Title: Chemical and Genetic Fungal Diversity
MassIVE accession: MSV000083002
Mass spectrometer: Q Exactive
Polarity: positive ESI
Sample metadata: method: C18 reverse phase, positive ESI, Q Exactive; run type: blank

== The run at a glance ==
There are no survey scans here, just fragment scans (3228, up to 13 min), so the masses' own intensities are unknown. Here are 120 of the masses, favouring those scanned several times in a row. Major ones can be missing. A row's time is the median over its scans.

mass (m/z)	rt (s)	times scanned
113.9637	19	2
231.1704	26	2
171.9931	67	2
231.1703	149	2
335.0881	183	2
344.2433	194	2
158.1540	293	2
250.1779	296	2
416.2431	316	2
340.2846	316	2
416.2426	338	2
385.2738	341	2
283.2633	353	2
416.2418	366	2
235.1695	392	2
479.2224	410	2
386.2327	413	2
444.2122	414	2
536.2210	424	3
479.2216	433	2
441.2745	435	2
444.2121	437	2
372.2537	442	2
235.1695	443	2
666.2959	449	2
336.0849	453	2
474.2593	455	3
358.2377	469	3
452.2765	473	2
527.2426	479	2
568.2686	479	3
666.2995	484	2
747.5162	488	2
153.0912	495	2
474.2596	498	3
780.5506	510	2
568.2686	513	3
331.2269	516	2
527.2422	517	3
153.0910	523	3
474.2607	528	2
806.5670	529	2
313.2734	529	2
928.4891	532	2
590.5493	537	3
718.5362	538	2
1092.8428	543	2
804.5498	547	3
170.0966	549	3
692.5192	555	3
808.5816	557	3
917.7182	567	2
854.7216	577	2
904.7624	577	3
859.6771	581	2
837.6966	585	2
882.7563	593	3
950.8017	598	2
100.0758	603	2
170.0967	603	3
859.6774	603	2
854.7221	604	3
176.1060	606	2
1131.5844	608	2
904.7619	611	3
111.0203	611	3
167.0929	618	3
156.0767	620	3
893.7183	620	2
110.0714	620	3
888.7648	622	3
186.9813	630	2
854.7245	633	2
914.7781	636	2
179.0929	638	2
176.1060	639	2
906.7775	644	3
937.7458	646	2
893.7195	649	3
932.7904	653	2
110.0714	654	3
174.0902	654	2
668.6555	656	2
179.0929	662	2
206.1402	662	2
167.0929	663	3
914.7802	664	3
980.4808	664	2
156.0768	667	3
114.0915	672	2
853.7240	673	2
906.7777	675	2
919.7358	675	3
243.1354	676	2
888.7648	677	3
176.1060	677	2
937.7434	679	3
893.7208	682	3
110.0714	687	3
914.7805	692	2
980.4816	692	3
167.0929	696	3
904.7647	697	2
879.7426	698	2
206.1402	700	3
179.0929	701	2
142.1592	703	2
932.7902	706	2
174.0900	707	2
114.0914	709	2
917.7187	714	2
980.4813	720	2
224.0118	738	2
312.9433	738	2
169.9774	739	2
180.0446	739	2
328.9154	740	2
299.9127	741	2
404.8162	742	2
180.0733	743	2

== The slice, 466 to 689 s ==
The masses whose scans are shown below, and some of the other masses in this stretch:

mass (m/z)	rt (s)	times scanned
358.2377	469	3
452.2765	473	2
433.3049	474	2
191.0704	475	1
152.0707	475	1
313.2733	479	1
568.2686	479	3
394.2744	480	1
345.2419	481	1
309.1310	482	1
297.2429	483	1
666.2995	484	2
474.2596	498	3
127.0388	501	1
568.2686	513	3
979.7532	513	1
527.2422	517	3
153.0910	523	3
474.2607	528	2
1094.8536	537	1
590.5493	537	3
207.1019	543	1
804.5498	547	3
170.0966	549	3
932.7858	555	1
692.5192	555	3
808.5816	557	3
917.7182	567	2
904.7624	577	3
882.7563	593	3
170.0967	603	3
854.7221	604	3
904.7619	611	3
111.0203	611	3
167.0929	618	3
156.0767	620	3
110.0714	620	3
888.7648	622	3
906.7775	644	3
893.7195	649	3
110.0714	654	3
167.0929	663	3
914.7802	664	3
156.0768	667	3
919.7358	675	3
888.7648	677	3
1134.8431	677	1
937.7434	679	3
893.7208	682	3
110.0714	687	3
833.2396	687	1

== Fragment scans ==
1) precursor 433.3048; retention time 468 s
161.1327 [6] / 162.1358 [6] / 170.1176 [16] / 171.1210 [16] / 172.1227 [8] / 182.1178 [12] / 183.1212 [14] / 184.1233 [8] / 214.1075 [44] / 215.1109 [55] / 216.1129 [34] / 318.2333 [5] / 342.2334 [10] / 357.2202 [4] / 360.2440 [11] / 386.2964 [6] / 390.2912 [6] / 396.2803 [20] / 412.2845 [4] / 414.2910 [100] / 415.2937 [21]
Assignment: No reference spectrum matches. Formula: undetermined. Low-mass fragments fit 170.1176 C9H16NO2+, 161.1327 C12H17+.

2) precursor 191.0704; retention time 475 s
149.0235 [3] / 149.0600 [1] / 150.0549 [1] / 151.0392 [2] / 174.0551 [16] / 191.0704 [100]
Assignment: Reads as calcium adduct ion (CaC5H15N2O3+). This scan alone may not settle the call.

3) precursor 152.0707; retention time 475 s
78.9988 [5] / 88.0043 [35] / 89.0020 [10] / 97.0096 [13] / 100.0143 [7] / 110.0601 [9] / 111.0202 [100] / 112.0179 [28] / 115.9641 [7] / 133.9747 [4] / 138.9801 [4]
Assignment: Tentative composition C8H10NO2+. Much of the strong signal is not assigned to this ion.

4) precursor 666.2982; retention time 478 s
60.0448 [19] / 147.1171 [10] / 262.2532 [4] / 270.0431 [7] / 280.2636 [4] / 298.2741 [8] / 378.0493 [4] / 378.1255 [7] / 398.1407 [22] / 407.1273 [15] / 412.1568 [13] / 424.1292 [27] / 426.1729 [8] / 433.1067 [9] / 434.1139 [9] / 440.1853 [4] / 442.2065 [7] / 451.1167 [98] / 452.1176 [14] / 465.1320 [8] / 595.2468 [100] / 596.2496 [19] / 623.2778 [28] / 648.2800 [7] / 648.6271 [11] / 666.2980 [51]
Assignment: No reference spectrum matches. Formula: undetermined. Low-mass fragments fit 147.1171 C11H15+, 60.0448 C2H6NO+.

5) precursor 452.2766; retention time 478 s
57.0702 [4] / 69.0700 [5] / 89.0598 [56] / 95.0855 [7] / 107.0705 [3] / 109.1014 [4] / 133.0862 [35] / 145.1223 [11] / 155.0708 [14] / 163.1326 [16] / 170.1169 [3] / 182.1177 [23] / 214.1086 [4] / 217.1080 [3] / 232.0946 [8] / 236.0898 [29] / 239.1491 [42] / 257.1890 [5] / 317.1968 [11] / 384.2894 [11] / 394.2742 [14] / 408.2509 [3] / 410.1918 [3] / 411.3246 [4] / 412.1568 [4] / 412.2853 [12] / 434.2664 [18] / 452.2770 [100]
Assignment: Likely formula C26H39NO4 ([M+Na]+, ion C26H39NNaO4+). This scan alone may not settle the call.

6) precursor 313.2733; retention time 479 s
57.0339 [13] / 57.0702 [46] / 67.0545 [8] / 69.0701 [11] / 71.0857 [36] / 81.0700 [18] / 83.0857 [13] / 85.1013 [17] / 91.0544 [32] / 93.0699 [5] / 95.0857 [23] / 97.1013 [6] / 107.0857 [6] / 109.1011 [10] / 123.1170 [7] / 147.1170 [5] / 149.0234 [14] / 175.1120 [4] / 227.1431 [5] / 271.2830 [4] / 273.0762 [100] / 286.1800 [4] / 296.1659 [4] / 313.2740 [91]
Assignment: Assigned product ions: 71.0857 C5H11+, 57.0702 C4H9+. Composition C19H37O3+; not identified further.

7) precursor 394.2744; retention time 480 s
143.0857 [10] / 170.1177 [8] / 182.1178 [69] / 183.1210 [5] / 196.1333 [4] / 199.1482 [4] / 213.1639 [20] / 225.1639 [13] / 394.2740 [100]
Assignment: Tentative composition C26H36NO2+.

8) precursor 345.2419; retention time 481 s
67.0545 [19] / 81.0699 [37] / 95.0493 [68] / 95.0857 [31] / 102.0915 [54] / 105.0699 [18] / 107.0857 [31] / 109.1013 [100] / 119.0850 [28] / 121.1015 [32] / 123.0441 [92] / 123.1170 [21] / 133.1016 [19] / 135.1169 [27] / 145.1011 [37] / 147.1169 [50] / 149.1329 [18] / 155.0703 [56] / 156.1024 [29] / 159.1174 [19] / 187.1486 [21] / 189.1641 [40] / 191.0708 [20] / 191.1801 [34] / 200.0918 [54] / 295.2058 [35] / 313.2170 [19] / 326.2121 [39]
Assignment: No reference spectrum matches. Formula: undetermined. Mass differences fit CH4O to 313.2170. Low-mass fragments fit 155.0703 C8H11O3+, 123.0441 C7H7O2+, 109.1013 C8H13+, 102.0915 C5H12NO+, 95.0493 C6H7O+.

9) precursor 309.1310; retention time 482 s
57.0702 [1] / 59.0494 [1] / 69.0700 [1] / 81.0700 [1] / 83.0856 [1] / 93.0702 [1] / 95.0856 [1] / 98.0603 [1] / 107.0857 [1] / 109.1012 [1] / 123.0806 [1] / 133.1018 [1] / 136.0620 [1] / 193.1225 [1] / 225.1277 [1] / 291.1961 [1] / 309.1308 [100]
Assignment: Tentative composition C14H22NaO6+. This scan alone may not settle the call.

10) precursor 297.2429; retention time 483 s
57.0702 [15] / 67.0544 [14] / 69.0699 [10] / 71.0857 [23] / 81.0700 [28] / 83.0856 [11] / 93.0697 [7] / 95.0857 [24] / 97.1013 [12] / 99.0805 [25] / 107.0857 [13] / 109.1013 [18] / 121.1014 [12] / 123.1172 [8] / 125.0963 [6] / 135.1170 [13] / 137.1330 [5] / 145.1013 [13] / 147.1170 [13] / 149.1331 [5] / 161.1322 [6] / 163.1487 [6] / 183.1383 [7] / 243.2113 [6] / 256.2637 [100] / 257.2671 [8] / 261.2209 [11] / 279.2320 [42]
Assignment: Assigned product ions: 279.2320 C18H31O2+, 99.0805 C6H11O+, 95.0857 C7H11+, 81.0700 C6H9+. Composition C18H33O3+; not identified further.

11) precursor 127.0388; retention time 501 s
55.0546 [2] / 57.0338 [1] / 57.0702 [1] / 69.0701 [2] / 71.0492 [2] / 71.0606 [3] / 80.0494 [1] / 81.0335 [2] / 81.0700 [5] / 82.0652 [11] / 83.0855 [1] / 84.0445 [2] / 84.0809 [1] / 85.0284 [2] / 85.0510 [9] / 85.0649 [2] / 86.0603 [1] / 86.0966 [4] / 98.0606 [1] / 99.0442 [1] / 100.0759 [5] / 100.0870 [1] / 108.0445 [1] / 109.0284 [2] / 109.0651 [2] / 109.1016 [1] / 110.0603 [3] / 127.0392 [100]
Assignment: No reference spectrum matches. Formula: undetermined. Mass differences fit H2O to 109.0284, C2H2O to 85.0284, CH2O2 to 81.0335. Low-mass fragments fit 109.0284 C6H5O2+, 85.0284 C4H5O2+, 81.0335 C5H5O+, 71.0492 C4H7O+, 55.0546 C4H7+.

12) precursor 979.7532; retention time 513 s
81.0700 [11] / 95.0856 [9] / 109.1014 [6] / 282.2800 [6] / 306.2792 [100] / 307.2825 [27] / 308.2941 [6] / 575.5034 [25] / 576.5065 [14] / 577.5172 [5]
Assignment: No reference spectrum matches. Formula: undetermined. Low-mass fragments fit 109.1014 C8H13+, 95.0856 C7H11+, 81.0700 C6H9+.

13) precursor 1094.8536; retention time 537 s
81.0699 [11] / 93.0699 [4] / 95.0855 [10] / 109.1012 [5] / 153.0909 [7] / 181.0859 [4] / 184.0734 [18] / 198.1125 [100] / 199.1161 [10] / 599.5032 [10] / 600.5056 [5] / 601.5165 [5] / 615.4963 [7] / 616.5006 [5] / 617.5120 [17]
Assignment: Tentative composition C67H117NO8P+.

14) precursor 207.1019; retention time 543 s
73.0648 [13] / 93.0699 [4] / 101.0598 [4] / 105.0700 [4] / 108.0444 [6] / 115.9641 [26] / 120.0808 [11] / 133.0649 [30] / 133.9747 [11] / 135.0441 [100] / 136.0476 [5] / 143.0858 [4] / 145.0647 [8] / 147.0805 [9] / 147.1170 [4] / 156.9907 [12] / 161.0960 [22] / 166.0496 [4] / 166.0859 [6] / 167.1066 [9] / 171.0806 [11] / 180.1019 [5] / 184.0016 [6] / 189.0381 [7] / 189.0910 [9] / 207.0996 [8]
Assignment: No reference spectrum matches. Tentative formulas, best first: C12H15O3+ 0.91. Under C12H15O3+: assigned product ions: 161.0960 C11H13O+, 135.0441 C8H7O2+, 133.0649 C9H9O+, 73.0648 C4H9O+. Mass differences fit 2 H2O to 171.0806, CH2O2 to 161.0960.

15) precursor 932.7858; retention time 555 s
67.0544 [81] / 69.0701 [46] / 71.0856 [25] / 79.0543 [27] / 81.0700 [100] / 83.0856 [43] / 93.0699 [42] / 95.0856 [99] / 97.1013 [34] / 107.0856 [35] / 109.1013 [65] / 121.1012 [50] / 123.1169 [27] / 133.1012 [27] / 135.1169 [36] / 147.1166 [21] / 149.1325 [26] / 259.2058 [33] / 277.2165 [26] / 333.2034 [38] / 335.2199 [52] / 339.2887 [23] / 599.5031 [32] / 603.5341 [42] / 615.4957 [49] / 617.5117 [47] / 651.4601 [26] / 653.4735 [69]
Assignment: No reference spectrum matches. Formula: undetermined. Low-mass fragments fit 121.1012 C9H13+, 109.1013 C8H13+, 95.0856 C7H11+, 81.0700 C6H9+, 67.0544 C5H7+.

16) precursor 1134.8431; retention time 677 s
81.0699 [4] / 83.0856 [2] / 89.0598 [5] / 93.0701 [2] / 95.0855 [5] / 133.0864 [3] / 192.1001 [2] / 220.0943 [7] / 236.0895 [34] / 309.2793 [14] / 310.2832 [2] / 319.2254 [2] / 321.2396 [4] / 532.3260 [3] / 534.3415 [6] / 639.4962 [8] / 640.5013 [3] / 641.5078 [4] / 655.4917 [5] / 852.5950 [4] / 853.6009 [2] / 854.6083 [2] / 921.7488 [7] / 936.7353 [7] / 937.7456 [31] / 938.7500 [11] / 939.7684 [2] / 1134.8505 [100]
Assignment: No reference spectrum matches. Formula: undetermined. Low-mass fragments fit 133.0864 C6H13O3+, 95.0855 C7H11+, 89.0598 C4H9O2+, 83.0856 C6H11+, 81.0699 C6H9+.

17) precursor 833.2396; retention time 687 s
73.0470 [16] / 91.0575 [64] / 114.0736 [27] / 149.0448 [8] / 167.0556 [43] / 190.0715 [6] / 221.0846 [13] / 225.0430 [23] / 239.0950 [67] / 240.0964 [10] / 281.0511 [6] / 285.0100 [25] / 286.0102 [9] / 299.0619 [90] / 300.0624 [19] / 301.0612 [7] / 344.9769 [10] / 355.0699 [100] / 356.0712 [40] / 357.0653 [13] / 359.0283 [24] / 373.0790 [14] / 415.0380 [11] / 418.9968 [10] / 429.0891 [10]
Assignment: Reads as siloxane background ion.

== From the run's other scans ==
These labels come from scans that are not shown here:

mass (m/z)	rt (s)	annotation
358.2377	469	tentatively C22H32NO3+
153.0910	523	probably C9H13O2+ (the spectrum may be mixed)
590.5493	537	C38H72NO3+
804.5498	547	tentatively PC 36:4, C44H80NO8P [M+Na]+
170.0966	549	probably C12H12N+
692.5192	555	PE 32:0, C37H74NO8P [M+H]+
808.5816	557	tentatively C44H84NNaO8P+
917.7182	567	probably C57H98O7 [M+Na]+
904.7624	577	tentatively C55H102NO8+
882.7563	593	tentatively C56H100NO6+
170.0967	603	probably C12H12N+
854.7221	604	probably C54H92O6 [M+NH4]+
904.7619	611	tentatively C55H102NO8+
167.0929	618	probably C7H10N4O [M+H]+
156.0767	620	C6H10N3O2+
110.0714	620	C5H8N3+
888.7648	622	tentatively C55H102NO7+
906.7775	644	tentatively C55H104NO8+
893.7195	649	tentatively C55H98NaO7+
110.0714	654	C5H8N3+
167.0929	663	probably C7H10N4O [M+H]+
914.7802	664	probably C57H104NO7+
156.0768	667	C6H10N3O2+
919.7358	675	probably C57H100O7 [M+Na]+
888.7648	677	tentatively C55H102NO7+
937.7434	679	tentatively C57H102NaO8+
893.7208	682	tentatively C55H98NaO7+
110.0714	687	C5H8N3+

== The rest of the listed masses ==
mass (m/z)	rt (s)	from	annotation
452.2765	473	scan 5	probably C26H39NO4 [M+Na]+
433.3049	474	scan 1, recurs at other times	unassigned (perhaps background, or a peak's tail)
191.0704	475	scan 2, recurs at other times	probably a calcium adduct ion (perhaps background, or a peak's tail)
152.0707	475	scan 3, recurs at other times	tentatively C8H10NO2+ (the spectrum may be mixed) (perhaps background, or a peak's tail)
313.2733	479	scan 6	C19H37O3+
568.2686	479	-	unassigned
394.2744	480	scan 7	tentatively C26H36NO2+
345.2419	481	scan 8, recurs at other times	unassigned (perhaps background, or a peak's tail)
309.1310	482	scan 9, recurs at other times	tentatively C14H22NaO6+ (perhaps background, or a peak's tail)
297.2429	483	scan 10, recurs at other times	C18H33O3+ (perhaps background, or a peak's tail)
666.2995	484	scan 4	unassigned
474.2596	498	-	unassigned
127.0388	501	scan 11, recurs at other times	unassigned (perhaps background, or a peak's tail)
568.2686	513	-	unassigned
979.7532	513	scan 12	unassigned
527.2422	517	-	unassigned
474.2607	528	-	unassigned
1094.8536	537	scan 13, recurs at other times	tentatively C67H117NO8P+ (perhaps background, or a peak's tail)
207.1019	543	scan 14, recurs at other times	unassigned (perhaps background, or a peak's tail)
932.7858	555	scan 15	unassigned
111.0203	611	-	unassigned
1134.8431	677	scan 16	unassigned
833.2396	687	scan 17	probably a siloxane background ion